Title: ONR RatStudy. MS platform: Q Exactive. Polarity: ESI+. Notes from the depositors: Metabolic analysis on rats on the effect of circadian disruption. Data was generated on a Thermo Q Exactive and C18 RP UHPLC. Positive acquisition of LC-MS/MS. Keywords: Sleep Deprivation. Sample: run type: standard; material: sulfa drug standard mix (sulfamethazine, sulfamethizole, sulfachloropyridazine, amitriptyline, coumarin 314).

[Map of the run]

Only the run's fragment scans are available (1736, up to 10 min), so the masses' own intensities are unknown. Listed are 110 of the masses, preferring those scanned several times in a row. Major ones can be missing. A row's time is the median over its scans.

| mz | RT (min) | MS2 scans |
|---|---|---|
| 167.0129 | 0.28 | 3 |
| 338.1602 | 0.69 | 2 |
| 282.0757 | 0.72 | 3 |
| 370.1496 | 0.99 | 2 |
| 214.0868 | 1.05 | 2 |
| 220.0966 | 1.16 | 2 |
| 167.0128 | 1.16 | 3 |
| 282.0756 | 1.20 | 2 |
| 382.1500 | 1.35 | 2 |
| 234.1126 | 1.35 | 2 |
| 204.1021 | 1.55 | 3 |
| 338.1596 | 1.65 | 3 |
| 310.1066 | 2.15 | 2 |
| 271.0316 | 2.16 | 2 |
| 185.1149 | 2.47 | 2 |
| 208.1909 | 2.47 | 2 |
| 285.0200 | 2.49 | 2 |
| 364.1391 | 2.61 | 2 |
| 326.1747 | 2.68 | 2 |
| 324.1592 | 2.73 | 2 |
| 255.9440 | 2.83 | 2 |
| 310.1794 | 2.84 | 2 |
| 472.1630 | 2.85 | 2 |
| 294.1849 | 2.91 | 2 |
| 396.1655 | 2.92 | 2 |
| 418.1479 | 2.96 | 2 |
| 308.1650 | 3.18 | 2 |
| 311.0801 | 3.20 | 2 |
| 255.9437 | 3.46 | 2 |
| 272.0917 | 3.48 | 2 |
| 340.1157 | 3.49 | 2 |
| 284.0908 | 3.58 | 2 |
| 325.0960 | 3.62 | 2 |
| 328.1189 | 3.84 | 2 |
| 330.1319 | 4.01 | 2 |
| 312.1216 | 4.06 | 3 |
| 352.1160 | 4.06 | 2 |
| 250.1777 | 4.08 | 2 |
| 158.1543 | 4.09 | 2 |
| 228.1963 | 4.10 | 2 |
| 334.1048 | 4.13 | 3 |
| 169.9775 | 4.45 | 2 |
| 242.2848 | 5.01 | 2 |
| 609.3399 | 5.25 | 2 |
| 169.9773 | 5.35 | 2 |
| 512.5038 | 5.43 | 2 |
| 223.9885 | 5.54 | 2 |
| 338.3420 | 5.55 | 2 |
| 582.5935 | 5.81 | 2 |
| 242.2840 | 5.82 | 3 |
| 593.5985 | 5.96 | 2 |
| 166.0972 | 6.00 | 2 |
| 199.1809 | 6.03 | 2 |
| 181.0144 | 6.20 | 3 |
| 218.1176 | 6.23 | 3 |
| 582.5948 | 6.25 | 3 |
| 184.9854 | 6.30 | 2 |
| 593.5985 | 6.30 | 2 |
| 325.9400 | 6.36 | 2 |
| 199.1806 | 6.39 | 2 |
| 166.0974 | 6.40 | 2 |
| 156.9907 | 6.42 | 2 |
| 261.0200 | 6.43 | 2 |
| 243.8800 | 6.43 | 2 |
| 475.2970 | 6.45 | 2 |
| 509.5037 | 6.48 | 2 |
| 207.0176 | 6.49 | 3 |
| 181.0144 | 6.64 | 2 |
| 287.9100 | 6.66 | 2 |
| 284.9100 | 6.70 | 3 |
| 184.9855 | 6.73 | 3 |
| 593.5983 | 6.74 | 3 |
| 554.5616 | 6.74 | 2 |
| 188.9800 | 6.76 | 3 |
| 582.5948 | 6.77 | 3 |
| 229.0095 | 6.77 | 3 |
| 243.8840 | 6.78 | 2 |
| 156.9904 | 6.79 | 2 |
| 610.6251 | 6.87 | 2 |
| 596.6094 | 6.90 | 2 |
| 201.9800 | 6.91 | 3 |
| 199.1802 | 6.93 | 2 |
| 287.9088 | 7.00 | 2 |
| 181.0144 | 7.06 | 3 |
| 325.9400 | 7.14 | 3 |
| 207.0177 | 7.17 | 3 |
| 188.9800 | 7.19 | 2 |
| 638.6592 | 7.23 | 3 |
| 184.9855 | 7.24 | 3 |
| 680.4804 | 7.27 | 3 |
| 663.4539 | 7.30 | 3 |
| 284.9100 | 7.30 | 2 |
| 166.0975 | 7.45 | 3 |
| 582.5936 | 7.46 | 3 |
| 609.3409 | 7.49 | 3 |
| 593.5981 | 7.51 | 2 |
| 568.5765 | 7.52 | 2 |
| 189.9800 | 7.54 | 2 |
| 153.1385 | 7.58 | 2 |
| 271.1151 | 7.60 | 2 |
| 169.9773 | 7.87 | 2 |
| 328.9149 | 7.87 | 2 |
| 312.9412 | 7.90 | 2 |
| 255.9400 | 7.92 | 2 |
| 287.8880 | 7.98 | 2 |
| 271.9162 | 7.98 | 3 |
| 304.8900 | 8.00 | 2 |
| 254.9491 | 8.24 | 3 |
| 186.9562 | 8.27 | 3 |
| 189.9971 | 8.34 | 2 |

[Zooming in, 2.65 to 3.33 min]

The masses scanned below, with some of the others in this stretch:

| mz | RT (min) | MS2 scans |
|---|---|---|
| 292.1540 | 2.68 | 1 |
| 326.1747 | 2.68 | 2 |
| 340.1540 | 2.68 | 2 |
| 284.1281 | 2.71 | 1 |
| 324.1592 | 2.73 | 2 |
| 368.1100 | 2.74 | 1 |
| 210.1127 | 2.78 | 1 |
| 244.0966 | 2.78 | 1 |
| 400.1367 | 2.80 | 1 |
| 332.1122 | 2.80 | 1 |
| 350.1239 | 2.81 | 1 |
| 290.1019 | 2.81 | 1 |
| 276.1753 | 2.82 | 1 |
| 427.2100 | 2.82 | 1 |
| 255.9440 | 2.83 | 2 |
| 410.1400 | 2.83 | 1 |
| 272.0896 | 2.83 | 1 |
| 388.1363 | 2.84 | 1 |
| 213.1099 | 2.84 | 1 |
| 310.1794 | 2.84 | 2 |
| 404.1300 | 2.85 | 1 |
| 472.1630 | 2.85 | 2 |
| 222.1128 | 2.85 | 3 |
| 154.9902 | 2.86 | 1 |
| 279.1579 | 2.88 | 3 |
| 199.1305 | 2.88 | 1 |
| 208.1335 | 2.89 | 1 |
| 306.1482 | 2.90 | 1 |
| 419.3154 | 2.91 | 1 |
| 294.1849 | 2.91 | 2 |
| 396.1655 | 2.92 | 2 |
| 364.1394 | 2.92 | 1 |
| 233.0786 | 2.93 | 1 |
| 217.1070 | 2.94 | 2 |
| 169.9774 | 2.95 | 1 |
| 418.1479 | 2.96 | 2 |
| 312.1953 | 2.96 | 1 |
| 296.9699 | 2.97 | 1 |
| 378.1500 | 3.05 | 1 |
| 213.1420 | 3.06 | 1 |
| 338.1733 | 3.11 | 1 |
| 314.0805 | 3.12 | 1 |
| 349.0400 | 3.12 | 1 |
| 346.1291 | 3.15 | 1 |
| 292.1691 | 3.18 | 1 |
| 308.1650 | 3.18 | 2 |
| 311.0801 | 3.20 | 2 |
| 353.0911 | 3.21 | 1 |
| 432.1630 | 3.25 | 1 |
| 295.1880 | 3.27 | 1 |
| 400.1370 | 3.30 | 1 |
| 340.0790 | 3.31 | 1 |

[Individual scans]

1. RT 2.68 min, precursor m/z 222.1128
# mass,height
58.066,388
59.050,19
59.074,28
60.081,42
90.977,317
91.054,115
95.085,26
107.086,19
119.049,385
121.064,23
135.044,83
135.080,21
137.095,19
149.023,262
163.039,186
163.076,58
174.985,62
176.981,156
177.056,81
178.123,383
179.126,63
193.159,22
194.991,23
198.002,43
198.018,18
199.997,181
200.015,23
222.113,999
Tentative composition C12H16NO3+.
Assigned peaks:
  58.066 = C3H8N+ (C9H8O3 lost)
  59.050 = C3H7O+ (C9H9NO2 lost)
  60.081 = C3H10N+ (C9H6O3 lost)
  91.054 = C7H7+ (C5H9NO3 lost)
  95.085 = C7H11+ (C5H5NO3 lost)
  107.086 = C8H11+ (C4H5NO3 lost)
  119.049 = C8H7O+ (C4H9NO2 lost)
  121.064 = C8H9O+ (C4H7NO2 lost)
  135.044 = C8H7O2+ (C4H9NO lost)
  135.080 = C9H11O+ (C3H5NO2 lost)
  137.095 = C9H13O+ (C3H3NO2 lost)
  149.023 = C8H5O3+ (C4H11N lost)
  163.039 = C9H7O3+ (C3H9N lost)
  163.076 = C10H11O2+ (C2H5NO lost)
  177.056 = C10H9O3+ (C2H7N lost)
  178.123 = C11H16NO+ (CO2 lost)
  222.113 = precursor

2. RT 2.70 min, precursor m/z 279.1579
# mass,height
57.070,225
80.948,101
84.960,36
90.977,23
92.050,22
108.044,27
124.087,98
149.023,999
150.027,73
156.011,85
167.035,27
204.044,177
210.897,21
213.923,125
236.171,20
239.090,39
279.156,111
Likely formula C16H22O4 ([M+H]+, ion C16H23O4+). Likely class: Benzene and substituted derivatives. A better scan would help confirm this.
Assigned peaks:
  57.070 = C4H9+
  149.023 = C8H5O3+ (C8H18O lost)
Possible structures for C16H22O4 [M+H]+ (probability):
  Dibutyl phthalate, CCCCOC(=O)c1ccccc1C(=O)OCCCC (0.08)
  Diisobutyl phthalate, CC(C)COC(=O)c1ccccc1C(=O)OCC(C)C (0.03)
  1-O-butyl 2-O-tert-butyl benzene-1,2-dicarboxylate, CCCCOC(=O)c1ccccc1C(=O)OC(C)(C)C (0.03)
  Octyl hydrogen phthalate, CCCCCCCCOC(=O)c1ccccc1C(=O)O (0.03)
  something else (0.83)

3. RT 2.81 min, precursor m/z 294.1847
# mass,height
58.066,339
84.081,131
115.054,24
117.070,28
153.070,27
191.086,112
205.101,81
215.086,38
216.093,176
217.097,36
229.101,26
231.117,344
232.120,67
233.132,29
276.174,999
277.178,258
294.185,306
Likely E-10-Hydroxyamitriptyline, CN(C)CCC=C1c2ccccc2CC(O)c2ccccc21 (C20H23NO, [M+H]+). Likely class: Dibenzocycloheptenes.
Assigned peaks:
  58.066 = C3H8N+ dimethyliminium
  84.081 = C5H10N+
  191.086 = C15H11+ (C5H13NO lost)
  205.101 = C16H13+ (C4H11NO lost)
  216.093 = C17H12+•
  231.117 = C18H15+
  276.174 = C20H22N+ (H2O lost)
  294.185 = precursor
Possible structures for C20H23NO [M+H]+ (probability):
  E-10-Hydroxyamitriptyline, CN(C)CCC=C1c2ccccc2CC(O)c2ccccc21 (0.73)
  CN(C)CCCC1(O)c2ccccc2C=Cc2ccccc21 (0.05)
  something else (0.22)

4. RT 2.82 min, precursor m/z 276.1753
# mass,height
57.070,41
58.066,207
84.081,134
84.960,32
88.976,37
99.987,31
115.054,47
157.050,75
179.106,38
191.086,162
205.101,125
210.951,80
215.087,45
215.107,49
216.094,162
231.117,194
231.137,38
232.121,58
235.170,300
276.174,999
Ion formula C20H22N+; adduct and structure open. Likely class: Dibenzocycloheptenes.
Assigned peaks:
  57.070 = C4H9+
  58.066 = C3H8N+
  84.081 = C5H10N+ (C15H12 lost)
  115.054 = C9H7+ (C11H15N lost)
  191.086 = C15H11+ (C5H11N lost)
  205.101 = C16H13+ (C4H9N lost)
  216.094 = C17H12+•
  231.117 = C18H15+ (C2H7N lost)
  276.174 = precursor

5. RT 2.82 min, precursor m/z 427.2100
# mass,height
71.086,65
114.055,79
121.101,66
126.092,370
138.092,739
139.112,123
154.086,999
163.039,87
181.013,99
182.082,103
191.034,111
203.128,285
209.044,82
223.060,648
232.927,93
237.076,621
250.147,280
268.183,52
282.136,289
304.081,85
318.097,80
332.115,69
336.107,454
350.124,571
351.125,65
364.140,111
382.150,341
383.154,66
Low-mass fragments fit 121.101 C9H13+, 114.055 C5H8NO2+, 71.086 C5H11+.

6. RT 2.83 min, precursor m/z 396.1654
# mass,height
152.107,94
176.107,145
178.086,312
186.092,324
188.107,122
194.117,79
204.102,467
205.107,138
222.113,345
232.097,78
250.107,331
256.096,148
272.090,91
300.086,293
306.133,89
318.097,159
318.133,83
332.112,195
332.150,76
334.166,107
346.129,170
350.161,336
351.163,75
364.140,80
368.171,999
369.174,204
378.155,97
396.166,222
Likely formula C19H25NO8 ([M+H]+, ion C19H26NO8+).
Assigned peaks:
  152.107 = C9H14NO+
  176.107 = C11H14NO+
  178.086 = C10H12NO2+
  186.092 = C12H12NO+
  188.107 = C12H14NO+
  194.117 = C11H16NO2+
  204.102 = C12H14NO2+ (C7H12O6 lost)
  222.113 = C12H16NO3+ (C7H10O5 lost)
  232.097 = C13H14NO3+ (C6H12O5 lost)
  250.107 = C13H16NO4+ (C6H10O4 lost)
  300.086 = C16H14NO5+
  306.133 = C16H20NO5+ (C3H6O3 lost)
  318.097 = C16H16NO6+
  318.133 = C17H20NO5+ (C2H6O3 lost)
  332.112 = C17H18NO6+
  332.150 = C18H22NO5+ (CH2O2 + H2O lost)
  334.166 = C18H24NO5+ (CH2O3 lost)
  346.129 = C18H20NO6+
  350.161 = C18H24NO6+ (CH2O2 lost)
  364.140 = C18H22NO7+ (CH4O lost)
  368.171 = C18H26NO7+ (CO lost)
  378.155 = C19H24NO7+ (H2O lost)
  396.166 = precursor

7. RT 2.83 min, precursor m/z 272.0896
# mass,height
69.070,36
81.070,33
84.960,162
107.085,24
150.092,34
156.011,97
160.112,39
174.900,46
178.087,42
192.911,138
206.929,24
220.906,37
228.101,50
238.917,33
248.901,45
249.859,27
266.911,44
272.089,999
Tentative composition C13H15NNaO4+. A better scan would help confirm this.

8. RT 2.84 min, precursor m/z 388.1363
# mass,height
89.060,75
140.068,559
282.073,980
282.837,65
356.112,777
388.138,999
Likely formula C18H23NO7 ([M+Na]+, ion C18H23NNaO7+). Another ion of the same compound would help confirm this.
Assigned peaks:
  89.060 = C4H9O2+
  140.068 = C5H11NNaO2+
  282.073 = C14H13NNaO4+ (C4H10O3 lost)
  356.112 = C17H19NNaO6+ (CH4O lost)
  388.138 = precursor

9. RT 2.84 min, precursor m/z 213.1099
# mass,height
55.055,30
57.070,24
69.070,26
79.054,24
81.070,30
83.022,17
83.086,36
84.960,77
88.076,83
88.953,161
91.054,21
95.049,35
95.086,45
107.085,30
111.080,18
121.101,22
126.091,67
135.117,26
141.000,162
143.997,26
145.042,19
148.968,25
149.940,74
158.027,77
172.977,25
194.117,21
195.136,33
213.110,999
Tentative composition C9H18NaO4+. The call may need more than this one scan.

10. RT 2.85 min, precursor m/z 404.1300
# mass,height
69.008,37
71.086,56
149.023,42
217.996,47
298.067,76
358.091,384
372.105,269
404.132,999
Precursor loses CH4O to 372.105. Low-mass fragments fit 71.086 C5H11+, 69.008 C2HN2O+. Tentative formulas, best first: C15H22N3O10+ 0.25.

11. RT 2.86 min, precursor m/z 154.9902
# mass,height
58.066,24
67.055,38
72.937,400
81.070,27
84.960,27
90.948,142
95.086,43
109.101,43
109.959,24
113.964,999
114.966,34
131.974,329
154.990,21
Likely inorganic or metal-containing ion.

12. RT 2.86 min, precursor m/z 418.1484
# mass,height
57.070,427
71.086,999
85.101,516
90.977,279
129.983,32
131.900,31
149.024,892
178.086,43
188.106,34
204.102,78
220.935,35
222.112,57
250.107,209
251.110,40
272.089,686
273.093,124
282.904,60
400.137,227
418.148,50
Elutes with scan 6, and together they fit one molecule, C19H25NO8, as [M+H]+ there and [M+Na]+ here. The ion is then C19H25NNaO8+.
Assigned peaks:
  57.070 = C4H9+
  71.086 = C5H11+
  85.101 = C6H13+
  149.024 = C8H5O3+
  178.086 = C10H12NO2+
  204.102 = C12H14NO2+
  222.112 = C12H16NO3+ (C7H9NaO5 lost)
  250.107 = C13H16NO4+ (C6H9NaO4 lost)
  272.089 = C13H15NNaO4+ (C6H10O4 lost)
  400.137 = C19H23NNaO7+ (H2O lost)
  418.148 = precursor

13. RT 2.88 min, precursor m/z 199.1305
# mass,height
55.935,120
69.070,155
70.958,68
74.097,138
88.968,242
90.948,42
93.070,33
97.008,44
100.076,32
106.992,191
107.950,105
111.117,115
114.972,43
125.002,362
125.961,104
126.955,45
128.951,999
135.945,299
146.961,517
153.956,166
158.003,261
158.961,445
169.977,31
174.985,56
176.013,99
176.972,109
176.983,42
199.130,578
Tentative composition C9H20NaO3+. Another ion of the same compound would help confirm this. Some main peaks are unassigned, so the spectrum may be mixed.

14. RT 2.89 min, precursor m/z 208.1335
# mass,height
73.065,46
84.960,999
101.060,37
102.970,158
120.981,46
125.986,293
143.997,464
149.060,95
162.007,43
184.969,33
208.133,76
Tentative composition C12H18NO2+. Some main peaks are unassigned, so the spectrum may be mixed.

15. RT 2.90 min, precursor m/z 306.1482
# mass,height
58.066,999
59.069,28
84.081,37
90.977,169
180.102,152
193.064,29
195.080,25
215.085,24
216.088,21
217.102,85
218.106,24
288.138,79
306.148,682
Tentative composition C20H20NO2+.
Assigned peaks:
  58.066 = C3H8N+
  180.102 = C10H14NO2+ (C10H6 lost)
  217.102 = C17H13+ (C3H7NO2 lost)
  288.138 = C20H18NO+ (H2O lost)
  306.148 = precursor

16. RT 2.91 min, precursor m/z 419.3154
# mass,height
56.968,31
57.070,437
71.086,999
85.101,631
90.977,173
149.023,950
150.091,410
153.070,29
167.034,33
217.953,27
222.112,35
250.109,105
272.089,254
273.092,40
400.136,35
Likely formula C26H42O4 ([M+H]+, ion C26H43O4+). Likely class: Benzene and substituted derivatives.
Assigned peaks:
  57.070 = C4H9+
  71.086 = C5H11+
  85.101 = C6H13+
  149.023 = C8H5O3+

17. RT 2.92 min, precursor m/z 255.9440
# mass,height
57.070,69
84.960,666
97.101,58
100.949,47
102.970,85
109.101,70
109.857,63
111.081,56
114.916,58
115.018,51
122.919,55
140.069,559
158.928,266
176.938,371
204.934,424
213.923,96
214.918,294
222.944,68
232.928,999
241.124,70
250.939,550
Likely inorganic or metal-containing ion.

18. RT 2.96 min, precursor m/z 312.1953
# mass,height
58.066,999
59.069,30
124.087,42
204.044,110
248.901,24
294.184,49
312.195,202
Likely formula C20H25NO2 ([M+H]+, ion C20H26NO2+).
Assigned peaks:
  58.066 = C3H8N+
  294.184 = C20H24NO+ (H2O lost)
  312.195 = precursor

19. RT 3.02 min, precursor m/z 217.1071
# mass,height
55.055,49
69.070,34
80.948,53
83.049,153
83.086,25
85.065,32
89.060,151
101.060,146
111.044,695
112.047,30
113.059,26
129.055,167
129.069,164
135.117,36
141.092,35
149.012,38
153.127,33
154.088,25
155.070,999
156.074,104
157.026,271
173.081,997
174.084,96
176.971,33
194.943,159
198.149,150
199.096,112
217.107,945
Tentatively Lactone G (AA-DEG), O=C1CCCCC(=O)OCCOCCO1 or a related isomer (C10H16O5, [M+H]+).
Assigned peaks:
  55.055 = C4H7+ (C6H10O5 lost)
  83.049 = C5H7O+ (C5H10O4 lost)
  89.060 = C4H9O2+ (C6H8O3 lost)
  101.060 = C5H9O2+ (C5H8O3 lost)
  111.044 = C6H7O2+ (C4H10O3 lost)
  129.055 = C6H9O3+ (C4H8O2 lost)
  155.070 = C8H11O3+ (C2H6O2 lost)
  173.081 = C8H13O4+ (C2H4O lost)
  199.096 = C10H15O4+ (H2O lost)
  217.107 = precursor
Possible structures for C10H16O5 [M+H]+ (probability):
  Lactone G (AA-DEG), O=C1CCCCC(=O)OCCOCCO1 (0.49)
  something else (0.51)

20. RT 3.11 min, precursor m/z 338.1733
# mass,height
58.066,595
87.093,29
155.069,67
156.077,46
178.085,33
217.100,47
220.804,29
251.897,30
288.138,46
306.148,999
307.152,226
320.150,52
Precursor loses CH4O to 306.148. Low-mass fragments fit 58.066 C3H8N+. Tentative formulas, best first: C14H29NO6P+ 0.25.

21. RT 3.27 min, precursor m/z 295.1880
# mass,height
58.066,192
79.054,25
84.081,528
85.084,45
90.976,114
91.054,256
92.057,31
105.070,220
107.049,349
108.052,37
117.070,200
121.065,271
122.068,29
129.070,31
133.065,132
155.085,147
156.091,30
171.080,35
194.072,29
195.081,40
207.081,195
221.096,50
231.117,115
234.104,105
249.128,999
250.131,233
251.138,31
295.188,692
Likely formula C20H23NO ([M+H]+, ion C20H24NO+). What was isolated is the M+1 isotope of that ion.

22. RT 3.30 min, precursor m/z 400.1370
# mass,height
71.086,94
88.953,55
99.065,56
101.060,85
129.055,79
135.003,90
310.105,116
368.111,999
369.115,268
Likely formula C19H23NO7 ([M+Na]+, ion C19H23NNaO7+). A better scan would help confirm this.
Assigned peaks:
  71.086 = C5H11+
  101.060 = C5H9O2+
  129.055 = C6H9O3+
  310.105 = C16H17NNaO4+ (C3H6O3 lost)
  368.111 = C18H19NNaO6+ (CH4O lost)

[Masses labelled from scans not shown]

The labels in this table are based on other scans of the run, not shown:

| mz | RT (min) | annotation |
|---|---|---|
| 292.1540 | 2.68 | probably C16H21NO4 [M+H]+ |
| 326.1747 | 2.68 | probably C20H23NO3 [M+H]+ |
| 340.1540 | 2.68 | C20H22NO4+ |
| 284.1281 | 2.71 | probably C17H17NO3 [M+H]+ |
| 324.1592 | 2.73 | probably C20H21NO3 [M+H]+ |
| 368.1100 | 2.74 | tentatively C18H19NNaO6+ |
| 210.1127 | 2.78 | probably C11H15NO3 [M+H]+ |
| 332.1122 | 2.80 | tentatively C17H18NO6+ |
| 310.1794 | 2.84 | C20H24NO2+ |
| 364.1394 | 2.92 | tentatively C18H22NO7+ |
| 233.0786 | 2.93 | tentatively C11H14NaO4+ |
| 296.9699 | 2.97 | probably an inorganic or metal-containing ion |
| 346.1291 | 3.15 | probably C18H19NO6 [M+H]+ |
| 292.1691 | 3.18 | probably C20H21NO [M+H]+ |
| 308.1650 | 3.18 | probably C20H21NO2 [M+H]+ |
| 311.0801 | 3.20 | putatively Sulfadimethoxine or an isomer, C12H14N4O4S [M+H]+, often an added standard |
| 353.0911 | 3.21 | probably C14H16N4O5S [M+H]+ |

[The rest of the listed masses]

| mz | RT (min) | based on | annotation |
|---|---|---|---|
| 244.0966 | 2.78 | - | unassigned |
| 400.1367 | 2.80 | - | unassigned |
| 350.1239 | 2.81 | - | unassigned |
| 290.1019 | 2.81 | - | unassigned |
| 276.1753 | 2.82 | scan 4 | C20H22N+ |
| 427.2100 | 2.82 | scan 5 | unassigned |
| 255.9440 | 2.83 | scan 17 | probably an inorganic or metal-containing ion |
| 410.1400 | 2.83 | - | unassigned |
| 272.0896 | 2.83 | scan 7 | tentatively C13H15NNaO4+ |
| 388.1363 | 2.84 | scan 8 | probably C18H23NO7 [M+Na]+ |
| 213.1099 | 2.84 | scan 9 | tentatively C9H18NaO4+ |
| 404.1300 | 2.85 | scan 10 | unassigned |
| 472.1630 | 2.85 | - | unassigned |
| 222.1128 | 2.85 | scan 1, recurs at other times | tentatively C12H16NO3+ (perhaps background, or a peak's tail) |
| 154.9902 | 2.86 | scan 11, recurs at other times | probably an inorganic or metal-containing ion (perhaps background, or a peak's tail) |
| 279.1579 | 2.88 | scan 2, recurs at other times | probably C16H22O4 [M+H]+ (perhaps background, or a peak's tail) |
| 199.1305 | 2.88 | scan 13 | tentatively C9H20NaO3+ (the spectrum may be mixed) |
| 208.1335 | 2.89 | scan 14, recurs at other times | tentatively C12H18NO2+ (the spectrum may be mixed) (perhaps background, or a peak's tail) |
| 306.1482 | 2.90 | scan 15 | tentatively C20H20NO2+ |
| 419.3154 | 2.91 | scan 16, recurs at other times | probably C26H42O4 [M+H]+ (perhaps background, or a peak's tail) |
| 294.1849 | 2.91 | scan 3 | likely E-10-Hydroxyamitriptyline, C20H23NO [M+H]+ |
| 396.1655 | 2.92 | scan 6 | probably C19H25NO8 [M+H]+ |
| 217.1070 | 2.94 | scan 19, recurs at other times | tentatively Lactone G (AA-DEG) or an isomer, C10H16O5 [M+H]+, usually a lab contaminant (perhaps background, or a peak's tail) |
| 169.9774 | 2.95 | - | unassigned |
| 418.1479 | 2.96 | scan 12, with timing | probably [M+Na]+ of the molecule that gives 396.1655 (C19H25NO8) |
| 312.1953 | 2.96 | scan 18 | probably C20H25NO2 [M+H]+ |
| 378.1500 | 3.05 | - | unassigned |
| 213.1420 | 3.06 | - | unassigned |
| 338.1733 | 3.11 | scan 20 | unassigned |
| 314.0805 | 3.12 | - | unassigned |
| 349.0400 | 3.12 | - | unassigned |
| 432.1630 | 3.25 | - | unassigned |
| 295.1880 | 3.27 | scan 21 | perhaps an isotope peak of C20H24NO+ |
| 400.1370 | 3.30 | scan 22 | probably C19H23NO7 [M+Na]+ |
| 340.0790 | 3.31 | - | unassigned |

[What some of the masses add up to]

- At 2.92 min, 2 masses probably come from one molecule, C19H25NO8: 396.1655 [M+H]+ and 418.1479 [M+Na]+.